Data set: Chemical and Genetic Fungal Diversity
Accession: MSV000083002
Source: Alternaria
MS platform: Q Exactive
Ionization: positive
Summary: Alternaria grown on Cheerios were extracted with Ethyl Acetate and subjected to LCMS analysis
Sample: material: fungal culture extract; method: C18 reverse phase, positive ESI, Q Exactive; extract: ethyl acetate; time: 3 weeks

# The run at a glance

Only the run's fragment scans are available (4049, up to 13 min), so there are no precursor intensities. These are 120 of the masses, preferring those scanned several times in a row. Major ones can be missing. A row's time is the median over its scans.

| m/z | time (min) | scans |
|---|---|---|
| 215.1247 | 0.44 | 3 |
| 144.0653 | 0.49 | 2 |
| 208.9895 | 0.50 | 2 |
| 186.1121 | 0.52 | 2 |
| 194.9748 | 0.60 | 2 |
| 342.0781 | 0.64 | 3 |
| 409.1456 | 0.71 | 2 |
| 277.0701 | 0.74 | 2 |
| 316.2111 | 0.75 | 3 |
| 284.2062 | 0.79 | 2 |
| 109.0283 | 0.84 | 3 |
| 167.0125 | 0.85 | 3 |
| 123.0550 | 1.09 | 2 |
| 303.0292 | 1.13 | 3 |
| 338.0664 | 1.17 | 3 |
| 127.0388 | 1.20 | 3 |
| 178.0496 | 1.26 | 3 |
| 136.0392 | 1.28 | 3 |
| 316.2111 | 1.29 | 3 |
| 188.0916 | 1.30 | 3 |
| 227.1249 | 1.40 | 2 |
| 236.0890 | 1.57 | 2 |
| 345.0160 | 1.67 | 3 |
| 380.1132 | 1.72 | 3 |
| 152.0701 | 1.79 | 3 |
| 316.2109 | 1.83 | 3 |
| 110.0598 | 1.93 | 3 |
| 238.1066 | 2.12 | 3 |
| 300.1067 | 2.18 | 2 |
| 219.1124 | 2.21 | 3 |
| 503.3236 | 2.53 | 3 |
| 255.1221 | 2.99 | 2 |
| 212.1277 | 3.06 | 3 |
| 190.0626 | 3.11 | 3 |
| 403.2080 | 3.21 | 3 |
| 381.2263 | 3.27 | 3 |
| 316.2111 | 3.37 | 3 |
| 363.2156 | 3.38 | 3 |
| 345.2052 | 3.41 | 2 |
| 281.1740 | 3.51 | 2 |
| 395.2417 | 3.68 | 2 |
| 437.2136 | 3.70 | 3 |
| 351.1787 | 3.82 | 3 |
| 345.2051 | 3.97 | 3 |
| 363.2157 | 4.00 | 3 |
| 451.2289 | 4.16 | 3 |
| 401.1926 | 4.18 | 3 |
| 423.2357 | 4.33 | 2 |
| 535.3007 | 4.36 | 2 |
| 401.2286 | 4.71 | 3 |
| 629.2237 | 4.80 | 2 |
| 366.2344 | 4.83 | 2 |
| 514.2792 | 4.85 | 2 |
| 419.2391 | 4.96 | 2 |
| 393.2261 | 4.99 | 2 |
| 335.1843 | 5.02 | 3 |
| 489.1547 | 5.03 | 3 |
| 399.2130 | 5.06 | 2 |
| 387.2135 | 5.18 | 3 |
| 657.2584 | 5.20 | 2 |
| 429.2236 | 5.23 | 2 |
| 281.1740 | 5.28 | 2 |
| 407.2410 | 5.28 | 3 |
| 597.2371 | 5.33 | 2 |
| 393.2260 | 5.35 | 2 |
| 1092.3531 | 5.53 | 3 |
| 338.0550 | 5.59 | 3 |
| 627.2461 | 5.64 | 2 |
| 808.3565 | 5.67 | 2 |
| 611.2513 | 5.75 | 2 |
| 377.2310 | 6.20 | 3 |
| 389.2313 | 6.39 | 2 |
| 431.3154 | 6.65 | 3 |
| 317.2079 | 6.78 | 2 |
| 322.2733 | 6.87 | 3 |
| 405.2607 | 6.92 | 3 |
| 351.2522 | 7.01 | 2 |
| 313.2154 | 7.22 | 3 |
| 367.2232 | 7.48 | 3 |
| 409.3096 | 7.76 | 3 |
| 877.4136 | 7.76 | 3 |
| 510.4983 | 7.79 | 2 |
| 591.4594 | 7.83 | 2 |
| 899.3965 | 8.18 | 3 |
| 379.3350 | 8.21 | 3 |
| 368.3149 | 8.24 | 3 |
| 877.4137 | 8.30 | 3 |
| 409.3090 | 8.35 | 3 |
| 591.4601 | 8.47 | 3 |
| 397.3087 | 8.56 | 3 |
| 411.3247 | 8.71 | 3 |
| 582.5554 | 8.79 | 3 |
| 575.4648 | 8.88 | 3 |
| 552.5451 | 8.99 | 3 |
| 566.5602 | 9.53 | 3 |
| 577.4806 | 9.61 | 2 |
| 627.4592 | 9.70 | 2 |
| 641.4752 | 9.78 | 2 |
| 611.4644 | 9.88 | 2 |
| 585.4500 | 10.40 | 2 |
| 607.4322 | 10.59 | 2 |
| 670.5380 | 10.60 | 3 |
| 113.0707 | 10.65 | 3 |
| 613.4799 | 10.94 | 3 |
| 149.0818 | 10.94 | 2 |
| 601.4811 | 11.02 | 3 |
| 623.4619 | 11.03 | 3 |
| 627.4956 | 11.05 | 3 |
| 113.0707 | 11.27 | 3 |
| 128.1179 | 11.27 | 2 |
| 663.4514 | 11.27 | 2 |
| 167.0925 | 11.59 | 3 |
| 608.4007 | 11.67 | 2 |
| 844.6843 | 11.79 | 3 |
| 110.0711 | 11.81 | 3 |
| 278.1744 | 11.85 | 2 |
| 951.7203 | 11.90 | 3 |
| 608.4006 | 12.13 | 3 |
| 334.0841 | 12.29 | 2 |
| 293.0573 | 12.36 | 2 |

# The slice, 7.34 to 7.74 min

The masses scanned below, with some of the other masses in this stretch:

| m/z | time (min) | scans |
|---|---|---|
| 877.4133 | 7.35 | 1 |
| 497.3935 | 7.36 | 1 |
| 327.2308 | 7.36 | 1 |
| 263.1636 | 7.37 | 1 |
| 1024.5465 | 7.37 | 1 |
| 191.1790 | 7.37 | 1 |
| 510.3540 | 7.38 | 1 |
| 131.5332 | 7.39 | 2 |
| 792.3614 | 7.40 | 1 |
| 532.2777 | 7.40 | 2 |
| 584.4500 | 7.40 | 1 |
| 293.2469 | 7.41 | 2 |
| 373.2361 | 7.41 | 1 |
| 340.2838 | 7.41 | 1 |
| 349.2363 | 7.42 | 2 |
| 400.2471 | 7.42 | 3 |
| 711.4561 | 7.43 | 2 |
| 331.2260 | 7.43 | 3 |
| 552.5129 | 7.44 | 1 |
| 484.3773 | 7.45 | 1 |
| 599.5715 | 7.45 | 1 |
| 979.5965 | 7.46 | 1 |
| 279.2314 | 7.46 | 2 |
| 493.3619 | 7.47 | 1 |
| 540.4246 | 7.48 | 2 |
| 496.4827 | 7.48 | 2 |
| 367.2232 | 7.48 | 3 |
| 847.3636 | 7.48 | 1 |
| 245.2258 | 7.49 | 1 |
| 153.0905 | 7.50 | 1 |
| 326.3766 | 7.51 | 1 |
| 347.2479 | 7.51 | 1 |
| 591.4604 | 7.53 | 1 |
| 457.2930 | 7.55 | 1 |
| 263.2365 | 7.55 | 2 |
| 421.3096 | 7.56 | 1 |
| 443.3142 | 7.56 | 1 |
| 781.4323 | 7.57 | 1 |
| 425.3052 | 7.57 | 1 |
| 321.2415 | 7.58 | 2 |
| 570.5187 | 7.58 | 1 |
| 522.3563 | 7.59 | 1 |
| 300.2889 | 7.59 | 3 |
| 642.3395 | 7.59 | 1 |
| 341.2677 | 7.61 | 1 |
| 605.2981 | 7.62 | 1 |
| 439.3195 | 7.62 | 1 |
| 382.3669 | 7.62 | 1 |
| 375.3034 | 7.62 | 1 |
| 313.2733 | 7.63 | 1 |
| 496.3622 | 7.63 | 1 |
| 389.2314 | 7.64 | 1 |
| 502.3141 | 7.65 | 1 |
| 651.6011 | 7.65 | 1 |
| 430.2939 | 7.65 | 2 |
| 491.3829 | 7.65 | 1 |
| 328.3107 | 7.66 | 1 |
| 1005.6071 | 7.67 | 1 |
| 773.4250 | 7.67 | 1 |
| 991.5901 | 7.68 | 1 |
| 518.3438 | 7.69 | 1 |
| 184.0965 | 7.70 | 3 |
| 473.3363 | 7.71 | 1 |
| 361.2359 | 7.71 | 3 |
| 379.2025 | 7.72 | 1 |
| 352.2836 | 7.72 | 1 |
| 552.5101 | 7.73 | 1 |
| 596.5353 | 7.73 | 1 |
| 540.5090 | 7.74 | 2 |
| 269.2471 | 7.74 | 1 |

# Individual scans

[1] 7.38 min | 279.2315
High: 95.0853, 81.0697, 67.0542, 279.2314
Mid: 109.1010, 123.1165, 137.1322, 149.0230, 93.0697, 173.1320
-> The ion is C18H31O2+. Likely class: Fatty Acyls.
Peak formulas, by exact mass:
m/z 67.0542 C5H7+
m/z 81.0697 C6H9+
m/z 93.0697 C7H9+
m/z 95.0853 C7H11+
m/z 109.1010 C8H13+
m/z 123.1165 C9H15+
m/z 137.1322 C10H17+
m/z 279.2314 C18H31O2+ precursor

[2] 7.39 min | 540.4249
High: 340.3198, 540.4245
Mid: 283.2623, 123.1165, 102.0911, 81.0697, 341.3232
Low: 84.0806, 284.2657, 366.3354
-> The ion is C31H58NO6+. Likely class: Fatty Acyls.
Peak formulas, by exact mass:
m/z 81.0697 C6H9+
m/z 84.0806 C5H10N+
m/z 102.0911 C5H12NO+
m/z 123.1165 C9H15+
m/z 283.2623 C18H35O2+
m/z 340.3198 C21H42NO2+
m/z 366.3354 C23H44NO2+
m/z 540.4245 C31H58NO6+ precursor

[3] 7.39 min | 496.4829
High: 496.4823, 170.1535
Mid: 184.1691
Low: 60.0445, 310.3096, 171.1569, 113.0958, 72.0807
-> C30H62N3O2+; most likely C30H61N3O2 as [M+H]+. No structure assigned. Likely class: Fatty Acyls.
Chance of each structure for C30H61N3O2 [M+H]+:
0.11 CCCCCCCCCCCCCCCC(=O)NCCCCNCCCNC(=O)CCCCCC (in silico)
0.89 none of these
Peak formulas, by exact mass:
m/z 60.0445 C2H6NO+
m/z 113.0958 C7H13O+
m/z 170.1535 C10H20NO+
m/z 184.1691 C11H22NO+
m/z 310.3096 C20H40NO+
m/z 496.4823 C30H62N3O2+ precursor

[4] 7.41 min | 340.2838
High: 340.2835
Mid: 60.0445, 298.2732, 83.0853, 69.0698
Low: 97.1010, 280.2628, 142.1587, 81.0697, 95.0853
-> C20H38NO3+; most likely C20H37NO3 as [M+H]+. No structure assigned.
Peak formulas, by exact mass:
m/z 60.0445 C2H6NO+
m/z 69.0698 C5H9+
m/z 81.0697 C6H9+
m/z 83.0853 C6H11+
m/z 95.0853 C7H11+
m/z 97.1010 C7H13+
m/z 142.1587 C9H20N+
m/z 280.2628 C18H34NO+ loss of C2H4O2
m/z 298.2732 C18H36NO2+ loss of C2H2O
m/z 340.2835 C20H38NO3+ precursor

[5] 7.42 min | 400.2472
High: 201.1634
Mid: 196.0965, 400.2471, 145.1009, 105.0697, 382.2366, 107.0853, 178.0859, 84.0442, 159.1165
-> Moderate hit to Altersetin, CC=CC=CC1C=CC2CC(C)CCC2C1(C)C(O)=C1C(=O)C(C(C)O)N=C1O; C24H33NO4 as [M+H]+. The formula is firmer than the structure. Could also be CC=CC=CC1C=CC2CC(C)CCC2C1(C)C(=O)c1c(O)[nH]c(C(C)O)c1O. (Organoheterocyclic compounds > Pyrrolines).
Peak formulas, by exact mass:
m/z 84.0442 C4H6NO+
m/z 105.0697 C8H9+
m/z 107.0853 C8H11+
m/z 145.1009 C11H13+
m/z 159.1165 C12H15+
m/z 178.0859 C10H12NO2+
m/z 196.0965 C10H14NO3+
m/z 201.1634 C15H21+
m/z 382.2366 C24H32NO3+ loss of H2O
m/z 400.2471 C24H34NO4+ precursor

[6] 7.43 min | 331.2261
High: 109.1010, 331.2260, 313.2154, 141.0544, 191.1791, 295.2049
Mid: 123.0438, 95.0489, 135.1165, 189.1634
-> C21H31O3+; most likely C21H30O3 as [M+H]+. No structure assigned. Likely class: Prenol lipids.
Peak formulas, by exact mass:
m/z 95.0489 C6H7O+
m/z 109.1010 C8H13+
m/z 123.0438 C7H7O2+
m/z 135.1165 C10H15+
m/z 141.0544 C7H9O3+
m/z 189.1634 C14H21+
m/z 191.1791 C14H23+
m/z 295.2049 C21H27O+ loss of 2 H2O
m/z 313.2154 C21H29O2+ loss of H2O
m/z 331.2260 C21H31O3+ precursor

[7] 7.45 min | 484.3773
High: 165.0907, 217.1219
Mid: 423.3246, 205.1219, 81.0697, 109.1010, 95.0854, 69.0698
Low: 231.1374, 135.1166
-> Best ion formula, uncertain: C31H50NO3+.
Peak formulas, by exact mass:
m/z 69.0698 C5H9+
m/z 81.0697 C6H9+
m/z 95.0854 C7H11+
m/z 109.1010 C8H13+
m/z 135.1166 C10H15+
m/z 165.0907 C10H13O2+
m/z 205.1219 C13H17O2+
m/z 217.1219 C14H17O2+
m/z 231.1374 C15H19O2+
m/z 423.3246 C29H43O2+ loss of C2H7NO

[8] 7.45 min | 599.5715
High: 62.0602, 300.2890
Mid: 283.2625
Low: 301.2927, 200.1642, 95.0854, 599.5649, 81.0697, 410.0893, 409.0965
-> The ion is C36H75N2O4+.
Peak formulas, by exact mass:
m/z 62.0602 C2H8NO+
m/z 81.0697 C6H9+
m/z 95.0854 C7H11+
m/z 200.1642 C11H22NO2+
m/z 283.2625 C18H35O2+
m/z 300.2890 C18H38NO2+
m/z 599.5649 C36H75N2O4+ precursor

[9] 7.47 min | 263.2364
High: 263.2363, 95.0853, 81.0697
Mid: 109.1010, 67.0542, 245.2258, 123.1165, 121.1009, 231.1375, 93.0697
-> The ion is C18H31O+. Likely class: Fatty Acyls.
Peak formulas, by exact mass:
m/z 67.0542 C5H7+
m/z 81.0697 C6H9+
m/z 93.0697 C7H9+
m/z 95.0853 C7H11+
m/z 109.1010 C8H13+
m/z 123.1165 C9H15+
m/z 245.2258 C18H29+ loss of H2O
m/z 263.2363 C18H31O+ precursor

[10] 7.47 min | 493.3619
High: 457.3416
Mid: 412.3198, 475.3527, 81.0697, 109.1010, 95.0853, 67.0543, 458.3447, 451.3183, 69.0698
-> Best ion formula, uncertain: C28H49N2O5+.
Peak formulas, by exact mass:
m/z 67.0543 C5H7+
m/z 69.0698 C5H9+
m/z 81.0697 C6H9+
m/z 95.0853 C7H11+
m/z 109.1010 C8H13+
m/z 412.3198 C27H42NO2+
m/z 457.3416 C28H45N2O3+ loss of 2 H2O
m/z 475.3527 C28H47N2O4+ loss of H2O

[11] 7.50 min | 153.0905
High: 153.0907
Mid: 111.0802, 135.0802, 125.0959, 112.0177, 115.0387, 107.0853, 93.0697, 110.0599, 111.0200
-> The ion is C9H13O2+.
Peak formulas, by exact mass:
m/z 93.0697 C7H9+ loss of C2H4O2
m/z 107.0853 C8H11+ loss of CH2O2
m/z 111.0802 C7H11O+ loss of C2H2O
m/z 125.0959 C8H13O+ loss of CO
m/z 135.0802 C9H11O+ loss of H2O
m/z 153.0907 C9H13O2+ precursor

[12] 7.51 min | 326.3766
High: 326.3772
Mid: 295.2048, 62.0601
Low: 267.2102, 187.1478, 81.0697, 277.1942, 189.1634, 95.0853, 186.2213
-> Small ions: 95.0853 C7H11+, 81.0697 C6H9+, 62.0601 C2H8NO+.

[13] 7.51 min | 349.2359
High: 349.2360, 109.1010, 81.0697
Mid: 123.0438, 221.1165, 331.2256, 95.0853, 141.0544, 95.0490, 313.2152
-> The ion is C21H33O4+.
Peak formulas, by exact mass:
m/z 81.0697 C6H9+
m/z 95.0490 C6H7O+
m/z 95.0853 C7H11+
m/z 109.1010 C8H13+
m/z 123.0438 C7H7O2+
m/z 141.0544 C7H9O3+
m/z 221.1165 C13H17O3+
m/z 313.2152 C21H29O2+ loss of 2 H2O
m/z 331.2256 C21H31O3+ loss of H2O
m/z 349.2360 C21H33O4+ precursor

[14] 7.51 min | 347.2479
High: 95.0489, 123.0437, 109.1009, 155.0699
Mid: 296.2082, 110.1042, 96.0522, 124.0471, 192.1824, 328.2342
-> Small ions: 123.0437 C7H7O2+, 109.1009 C8H13+, 95.0489 C6H7O+.

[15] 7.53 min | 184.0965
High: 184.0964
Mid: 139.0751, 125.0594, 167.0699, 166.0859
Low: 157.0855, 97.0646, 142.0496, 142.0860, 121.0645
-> C9H14NO3+; most likely C9H13NO3 as [M+H]+. No structure assigned.
Chance of each structure for C9H13NO3 [M+H]+:
0.15 3-Aipta, CC(=O)C1=C(O)C(C(C)C)NC1=O
0.85 none of these
Peak formulas, by exact mass:
m/z 97.0646 C6H9O+ loss of C3H5NO2
m/z 121.0645 C8H9O+ loss of CH5NO2
m/z 125.0594 C7H9O2+ loss of C2H5NO
m/z 139.0751 C8H11O2+ loss of CH3NO
m/z 142.0496 C6H8NO3+ loss of C3H6
m/z 142.0860 C7H12NO2+ loss of C2H2O
m/z 157.0855 C8H13O3+ loss of HCN
m/z 166.0859 C9H12NO2+ loss of H2O
m/z 167.0699 C9H11O3+ loss of NH3
m/z 184.0964 C9H14NO3+ precursor

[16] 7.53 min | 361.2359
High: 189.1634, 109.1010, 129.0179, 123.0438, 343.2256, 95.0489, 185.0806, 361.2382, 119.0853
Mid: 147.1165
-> The ion is C22H33O4+.
Peak formulas, by exact mass:
m/z 95.0489 C6H7O+
m/z 109.1010 C8H13+
m/z 119.0853 C9H11+
m/z 123.0438 C7H7O2+
m/z 129.0179 C5H5O4+
m/z 147.1165 C11H15+
m/z 185.0806 C9H13O4+
m/z 189.1634 C14H21+
m/z 343.2256 C22H31O3+ loss of H2O
m/z 361.2382 C22H33O4+ precursor

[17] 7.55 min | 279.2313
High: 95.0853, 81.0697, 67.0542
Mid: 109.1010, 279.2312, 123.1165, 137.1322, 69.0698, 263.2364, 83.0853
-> The ion is C18H31O2+. Likely class: Fatty Acyls.
Peak formulas, by exact mass:
m/z 67.0542 C5H7+
m/z 69.0698 C5H9+
m/z 81.0697 C6H9+
m/z 83.0853 C6H11+
m/z 95.0853 C7H11+
m/z 109.1010 C8H13+
m/z 123.1165 C9H15+
m/z 137.1322 C10H17+
m/z 279.2312 C18H31O2+ precursor

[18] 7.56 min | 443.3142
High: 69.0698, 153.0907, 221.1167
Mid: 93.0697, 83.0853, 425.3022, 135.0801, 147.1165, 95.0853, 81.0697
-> C28H43O4+; most likely C28H42O4 as [M+H]+. No structure assigned.
Peak formulas, by exact mass:
m/z 69.0698 C5H9+
m/z 81.0697 C6H9+
m/z 83.0853 C6H11+
m/z 93.0697 C7H9+
m/z 95.0853 C7H11+
m/z 135.0801 C9H11O+
m/z 147.1165 C11H15+
m/z 153.0907 C9H13O2+
m/z 221.1167 C13H17O3+

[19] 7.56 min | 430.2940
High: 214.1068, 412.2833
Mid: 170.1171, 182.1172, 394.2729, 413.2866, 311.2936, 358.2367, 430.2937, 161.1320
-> Level 2: C26H39NO4 | [M+H]+ | c1(C(=O)C2C3C(C)CC(C)CC3C=CC2C2(C)OC2C)c(O)c(C(C)CC)n(C)c1O A positional isomer or stereoisomer could give the same spectrum.
Peak formulas, by exact mass:
m/z 161.1320 C12H17+
m/z 170.1171 C9H16NO2+
m/z 182.1172 C10H16NO2+
m/z 214.1068 C10H16NO4+
m/z 358.2367 C22H32NO3+ loss of C4H8O
m/z 394.2729 C26H36NO2+ loss of 2 H2O
m/z 412.2833 C26H38NO3+ loss of H2O
m/z 430.2937 C26H40NO4+ precursor

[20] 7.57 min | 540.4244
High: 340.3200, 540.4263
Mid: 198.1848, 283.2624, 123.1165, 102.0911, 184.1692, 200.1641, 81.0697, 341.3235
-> C31H58NO6+; most likely C31H57NO6 as [M+H]+. No structure assigned. Likely class: Fatty Acyls.
Chance of each structure for C31H57NO6 [M+H]+:
0.23 CCCCCCCCCCCCCCCC(=O)OCCN1C(C)(C)CC(OC(=O)CCC(=O)O)CC1(C)C (in silico)
0.77 none of these
Peak formulas, by exact mass:
m/z 81.0697 C6H9+
m/z 102.0911 C5H12NO+
m/z 123.1165 C9H15+
m/z 184.1692 C11H22NO+
m/z 198.1848 C12H24NO+
m/z 200.1641 C11H22NO2+
m/z 283.2624 C18H35O2+
m/z 340.3200 C21H42NO2+
m/z 540.4263 C31H58NO6+ precursor

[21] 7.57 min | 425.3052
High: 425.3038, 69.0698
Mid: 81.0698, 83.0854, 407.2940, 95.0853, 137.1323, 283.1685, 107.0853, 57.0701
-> The ion is C28H41O3+. Likely class: Steroids and steroid derivatives.
Peak formulas, by exact mass:
m/z 57.0701 C4H9+
m/z 69.0698 C5H9+
m/z 81.0698 C6H9+
m/z 83.0854 C6H11+
m/z 95.0853 C7H11+
m/z 107.0853 C8H11+
m/z 137.1323 C10H17+
m/z 283.1685 C19H23O2+
m/z 407.2940 C28H39O2+ loss of H2O
m/z 425.3038 C28H41O3+ precursor

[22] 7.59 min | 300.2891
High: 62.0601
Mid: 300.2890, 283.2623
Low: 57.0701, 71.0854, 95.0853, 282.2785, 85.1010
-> Palmitoylethanolamide, C18H37NO2, [M+H]+, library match (level 2). SMILES CCCCCCCCCCCCCCCC(=O)NCCO Chain, branch and double-bond positions are not determined.
Peak formulas, by exact mass:
m/z 57.0701 C4H9+
m/z 62.0601 C2H8NO+
m/z 71.0854 C5H11+
m/z 85.1010 C6H13+
m/z 95.0853 C7H11+
m/z 282.2785 C18H36NO+ loss of H2O
m/z 283.2623 C18H35O2+ loss of NH3
m/z 300.2890 C18H38NO2+ precursor

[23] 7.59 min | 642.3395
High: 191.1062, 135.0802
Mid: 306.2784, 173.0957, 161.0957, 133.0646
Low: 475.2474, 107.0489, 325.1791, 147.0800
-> The ion is C39H48NO7+. Likely class: Benzene and substituted derivatives.
Peak formulas, by exact mass:
m/z 107.0489 C7H7O+
m/z 133.0646 C9H9O+
m/z 135.0802 C9H11O+
m/z 147.0800 C10H11O+
m/z 161.0957 C11H13O+
m/z 173.0957 C12H13O+
m/z 191.1062 C12H15O2+
m/z 306.2784 C20H36NO+
m/z 325.1791 C21H25O3+
m/z 475.2474 C30H35O5+

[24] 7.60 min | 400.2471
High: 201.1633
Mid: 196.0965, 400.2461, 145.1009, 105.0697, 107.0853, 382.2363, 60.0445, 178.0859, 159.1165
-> C24H33NO4, [M+H]+: Altersetin or an isomer (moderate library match). CC=CC=CC1C=CC2CC(C)CCC2C1(C)C(O)=C1C(=O)C(C(C)O)N=C1O The isomer CC=CC=CC1C=CC2CC(C)CCC2C1(C)C(=O)c1c(O)[nH]c(C(C)O)c1O fits about as well. (Organoheterocyclic compounds / Pyrrolines).
Peak formulas, by exact mass:
m/z 105.0697 C8H9+
m/z 107.0853 C8H11+
m/z 145.1009 C11H13+
m/z 159.1165 C12H15+
m/z 178.0859 C10H12NO2+
m/z 196.0965 C10H14NO3+
m/z 201.1633 C15H21+
m/z 382.2363 C24H32NO3+ loss of H2O
m/z 400.2461 C24H34NO4+ precursor

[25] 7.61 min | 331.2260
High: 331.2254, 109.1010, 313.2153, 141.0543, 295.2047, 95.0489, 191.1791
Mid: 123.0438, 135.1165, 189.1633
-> The ion is C21H31O3+.
Peak formulas, by exact mass:
m/z 95.0489 C6H7O+
m/z 109.1010 C8H13+
m/z 123.0438 C7H7O2+
m/z 135.1165 C10H15+
m/z 141.0543 C7H9O3+
m/z 189.1633 C14H21+
m/z 191.1791 C14H23+
m/z 295.2047 C21H27O+ loss of 2 H2O
m/z 313.2153 C21H29O2+ loss of H2O
m/z 331.2254 C21H31O3+ precursor

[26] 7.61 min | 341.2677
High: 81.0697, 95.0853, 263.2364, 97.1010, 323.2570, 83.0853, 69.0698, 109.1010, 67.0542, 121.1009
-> C20H37O4+; most likely C20H36O4 as [M+H]+. No structure assigned.
Peak formulas, by exact mass:
m/z 67.0542 C5H7+
m/z 69.0698 C5H9+
m/z 81.0697 C6H9+
m/z 83.0853 C6H11+
m/z 95.0853 C7H11+
m/z 97.1010 C7H13+
m/z 109.1010 C8H13+
m/z 263.2364 C18H31O+ loss of C2H6O3
m/z 323.2570 C20H35O3+ loss of H2O

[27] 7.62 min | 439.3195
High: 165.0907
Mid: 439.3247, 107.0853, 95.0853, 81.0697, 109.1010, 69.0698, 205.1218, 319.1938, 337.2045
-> The ion is C29H43O3+.
Chance of each structure:
0.15 CC(=CCCC(C)=CCCC1(C)CCc2c(C)c(O)c(C)c(C)c2O1)CCC=C(CO)CO as [M+H-H2O]+
0.04 CC(=CCCC(C)=CCCC1(C)CCc2c(C)c(O)c(C)c(C)c2O1)CCC=C1COC1 as [M+H]+
0.04 CC(=CCCC(C)=CCCC(C)(O)CCc1c(C)c(O)c(C)c(C)c1O)CCC=C1COC1 as [M+H-H2O]+
0.77 none of these
Peak formulas, by exact mass:
m/z 69.0698 C5H9+
m/z 81.0697 C6H9+
m/z 95.0853 C7H11+
m/z 107.0853 C8H11+
m/z 109.1010 C8H13+
m/z 165.0907 C10H13O2+
m/z 205.1218 C13H17O2+
m/z 439.3247 C29H43O3+ precursor

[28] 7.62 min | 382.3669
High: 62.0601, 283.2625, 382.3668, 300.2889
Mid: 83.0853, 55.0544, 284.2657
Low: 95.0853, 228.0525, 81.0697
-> N-acylethanolamine; NAE 22:1; C24H47NO2; [M+H]+. Double-bond position and branching are not determined.
Peak formulas, by exact mass:
m/z 55.0544 C4H7+
m/z 62.0601 C2H8NO+
m/z 81.0697 C6H9+
m/z 83.0853 C6H11+
m/z 95.0853 C7H11+
m/z 283.2625 C18H35O2+ loss of C6H13N
m/z 300.2889 C18H38NO2+ loss of C6H10
m/z 382.3668 C24H48NO2+ precursor

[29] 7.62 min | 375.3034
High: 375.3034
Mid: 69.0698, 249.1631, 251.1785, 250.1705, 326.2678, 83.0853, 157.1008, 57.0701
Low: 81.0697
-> The ion is C28H39+.
Peak formulas, by exact mass:
m/z 57.0701 C4H9+
m/z 69.0698 C5H9+
m/z 81.0697 C6H9+
m/z 83.0853 C6H11+
m/z 157.1008 C12H13+
m/z 249.1631 C19H21+
m/z 250.1705 C19H22+•
m/z 251.1785 C19H23+
m/z 375.3034 C28H39+ precursor

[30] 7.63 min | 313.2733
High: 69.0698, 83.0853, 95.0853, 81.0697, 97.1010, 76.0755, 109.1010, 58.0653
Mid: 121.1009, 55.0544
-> The ion is C19H37O3+.
Chance of each structure for C19H36O3 [M+H]+:
0.11 CCCCCCCCC1OC1CCCCCCCC(=O)OC
0.89 none of these
Peak formulas, by exact mass:
m/z 55.0544 C4H7+
m/z 69.0698 C5H9+
m/z 81.0697 C6H9+
m/z 83.0853 C6H11+
m/z 95.0853 C7H11+
m/z 97.1010 C7H13+
m/z 109.1010 C8H13+

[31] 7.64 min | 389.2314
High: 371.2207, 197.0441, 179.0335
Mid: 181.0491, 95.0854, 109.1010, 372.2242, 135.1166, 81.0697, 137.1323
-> The ion is C23H33O5+.
Peak formulas, by exact mass:
m/z 81.0697 C6H9+
m/z 95.0854 C7H11+
m/z 109.1010 C8H13+
m/z 135.1166 C10H15+
m/z 137.1323 C10H17+
m/z 179.0335 C9H7O4+
m/z 181.0491 C9H9O4+
m/z 197.0441 C9H9O5+
m/z 371.2207 C23H31O4+ loss of H2O

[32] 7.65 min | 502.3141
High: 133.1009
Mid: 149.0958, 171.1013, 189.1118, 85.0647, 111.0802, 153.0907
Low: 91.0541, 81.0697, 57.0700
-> Level 3: C29H40O6 | [M+NH4]+ | O1C(c2ccc(CCC)cc2)OC(C(O)CO)C2OC(c3ccc(CCC)cc3)OC(CCC)C12 or isomer.
Peak formulas, by exact mass:
m/z 85.0647 C5H9O+
m/z 91.0541 C7H7+
m/z 133.1009 C10H13+
m/z 149.0958 C10H13O+
m/z 153.0907 C9H13O2+
m/z 171.1013 C9H15O3+
m/z 189.1118 C9H17O4+

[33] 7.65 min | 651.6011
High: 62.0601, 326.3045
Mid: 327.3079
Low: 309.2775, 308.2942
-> The ion is C40H79N2O4+. Likely class: Organonitrogen compounds.
Peak formulas, by exact mass:
m/z 62.0601 C2H8NO+
m/z 309.2775 C20H37O2+
m/z 326.3045 C20H40NO2+

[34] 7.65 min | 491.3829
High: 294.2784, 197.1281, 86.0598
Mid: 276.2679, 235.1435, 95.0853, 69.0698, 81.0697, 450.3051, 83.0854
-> The ion is C29H51N2O4+.
Peak formulas, by exact mass:
m/z 69.0698 C5H9+
m/z 81.0697 C6H9+
m/z 83.0854 C6H11+
m/z 86.0598 C4H8NO+
m/z 95.0853 C7H11+
m/z 197.1281 C10H17N2O2+
m/z 235.1435 C13H19N2O2+
m/z 276.2679 C19H34N+
m/z 294.2784 C19H36NO+

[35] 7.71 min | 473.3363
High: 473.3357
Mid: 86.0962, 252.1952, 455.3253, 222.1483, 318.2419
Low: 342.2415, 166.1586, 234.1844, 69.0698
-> The ion is C28H45N2O4+.
Peak formulas, by exact mass:
m/z 69.0698 C5H9+
m/z 86.0962 C5H12N+
m/z 166.1586 C11H20N+
m/z 222.1483 C13H20NO2+
m/z 234.1844 C15H24NO+
m/z 252.1952 C15H26NO2+
m/z 318.2419 C20H32NO2+
m/z 342.2415 C22H32NO2+
m/z 455.3253 C28H43N2O3+ loss of H2O
m/z 473.3357 C28H45N2O4+ precursor

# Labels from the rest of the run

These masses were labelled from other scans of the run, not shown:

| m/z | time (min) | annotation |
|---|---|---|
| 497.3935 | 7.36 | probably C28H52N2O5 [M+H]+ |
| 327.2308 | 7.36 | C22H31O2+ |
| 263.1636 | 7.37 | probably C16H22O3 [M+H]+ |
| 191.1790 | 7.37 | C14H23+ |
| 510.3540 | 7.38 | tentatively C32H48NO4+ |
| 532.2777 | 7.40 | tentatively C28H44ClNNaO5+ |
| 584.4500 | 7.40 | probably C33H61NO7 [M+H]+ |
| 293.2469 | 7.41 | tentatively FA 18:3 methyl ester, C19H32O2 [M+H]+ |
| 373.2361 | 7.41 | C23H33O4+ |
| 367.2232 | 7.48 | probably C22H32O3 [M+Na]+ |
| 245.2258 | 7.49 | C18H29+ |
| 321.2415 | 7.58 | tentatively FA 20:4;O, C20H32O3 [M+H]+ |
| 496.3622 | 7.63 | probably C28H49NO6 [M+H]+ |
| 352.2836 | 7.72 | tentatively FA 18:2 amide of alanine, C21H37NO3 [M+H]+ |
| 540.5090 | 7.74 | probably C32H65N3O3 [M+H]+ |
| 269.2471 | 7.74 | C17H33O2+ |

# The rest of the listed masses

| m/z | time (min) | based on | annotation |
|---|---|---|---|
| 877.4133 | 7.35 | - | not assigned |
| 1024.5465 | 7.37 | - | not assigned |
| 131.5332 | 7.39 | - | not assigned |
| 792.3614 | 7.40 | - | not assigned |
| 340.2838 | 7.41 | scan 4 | probably C20H37NO3 [M+H]+ |
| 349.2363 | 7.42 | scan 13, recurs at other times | C21H33O4+ (perhaps background, or a peak's tail) |
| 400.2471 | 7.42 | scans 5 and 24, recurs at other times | tentatively Altersetin or an isomer, C24H33NO4 [M+H]+ (perhaps background, or a peak's tail) |
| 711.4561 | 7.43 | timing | probably [2M+Na]+ of the molecule that gives 367.2232 (C22H32O3) |
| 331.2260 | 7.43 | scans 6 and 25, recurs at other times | probably C21H30O3 [M+H]+ (perhaps background, or a peak's tail) |
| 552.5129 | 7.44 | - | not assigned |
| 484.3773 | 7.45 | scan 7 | tentatively C31H50NO3+ |
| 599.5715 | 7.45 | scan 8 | C36H75N2O4+ |
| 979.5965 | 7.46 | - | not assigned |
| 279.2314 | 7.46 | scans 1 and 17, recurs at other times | C18H31O2+ (perhaps background, or a peak's tail) |
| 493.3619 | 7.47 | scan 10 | tentatively C28H49N2O5+ |
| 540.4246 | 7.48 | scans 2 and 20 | probably C31H57NO6 [M+H]+ |
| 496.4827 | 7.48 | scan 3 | probably C30H61N3O2 [M+H]+ |
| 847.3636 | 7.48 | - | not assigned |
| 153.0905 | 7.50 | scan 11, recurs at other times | C9H13O2+ (perhaps background, or a peak's tail) |
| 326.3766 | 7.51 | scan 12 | not assigned |
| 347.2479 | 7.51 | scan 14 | not assigned |
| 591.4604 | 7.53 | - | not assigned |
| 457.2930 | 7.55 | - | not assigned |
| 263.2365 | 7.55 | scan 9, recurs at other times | C18H31O+ (perhaps background, or a peak's tail) |
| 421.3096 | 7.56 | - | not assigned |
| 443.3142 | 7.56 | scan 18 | probably C28H42O4 [M+H]+ |
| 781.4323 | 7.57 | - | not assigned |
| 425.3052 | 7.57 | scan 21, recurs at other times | C28H41O3+ (perhaps background, or a peak's tail) |
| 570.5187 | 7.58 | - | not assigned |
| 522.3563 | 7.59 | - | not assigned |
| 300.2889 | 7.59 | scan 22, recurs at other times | putatively Palmitoylethanolamide or an isomer, C18H37NO2 [M+H]+ (perhaps background, or a peak's tail) |
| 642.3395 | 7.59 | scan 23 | C39H48NO7+ |
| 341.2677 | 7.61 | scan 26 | probably C20H36O4 [M+H]+ |
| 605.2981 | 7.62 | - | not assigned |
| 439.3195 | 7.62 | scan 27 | C29H43O3+ |
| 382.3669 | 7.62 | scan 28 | NAE 22:1, C24H47NO2 [M+H]+ |
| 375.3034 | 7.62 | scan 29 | C28H39+ |
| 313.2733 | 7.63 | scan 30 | C19H37O3+ |
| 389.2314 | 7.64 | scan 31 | C23H33O5+ |
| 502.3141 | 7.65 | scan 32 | tentatively CCCc1ccc(C2OC(C(O)CO)C3OC(c4ccc(CCC)cc4)OC(CCC)C3O2)cc1 or an isomer, C29H40O6 [M+NH4]+ |
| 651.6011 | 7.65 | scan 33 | C40H79N2O4+ |
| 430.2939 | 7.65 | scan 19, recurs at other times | putatively CCC(C)c1c(O)c(C(=O)C2C3C(C)CC(C)CC3C=CC2C2(C)OC2C)c(O)n1C, C26H39NO4 [M+H]+ (perhaps background, or a peak's tail) |
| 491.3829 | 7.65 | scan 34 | C29H51N2O4+ |
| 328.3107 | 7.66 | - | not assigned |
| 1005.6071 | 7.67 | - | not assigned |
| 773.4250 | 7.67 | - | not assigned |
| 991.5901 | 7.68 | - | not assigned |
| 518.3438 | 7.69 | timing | probably [M+Na]+ of the molecule that gives 496.3622 (C28H49NO6) |
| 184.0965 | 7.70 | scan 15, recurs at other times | probably C9H13NO3 [M+H]+ (perhaps background, or a peak's tail) |
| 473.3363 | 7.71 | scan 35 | C28H45N2O4+ |
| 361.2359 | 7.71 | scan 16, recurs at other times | C22H33O4+ (perhaps background, or a peak's tail) |
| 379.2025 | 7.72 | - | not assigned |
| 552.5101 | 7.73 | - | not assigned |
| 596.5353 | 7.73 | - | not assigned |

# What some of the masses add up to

- At 7.48 min, 2 masses probably come from one molecule, C22H32O3: 367.2232 [M+Na]+ and 711.4561 [2M+Na]+.
- At 7.63 min, 2 masses probably come from one molecule, C28H49NO6: 496.3622 [M+H]+ and 518.3438 [M+Na]+.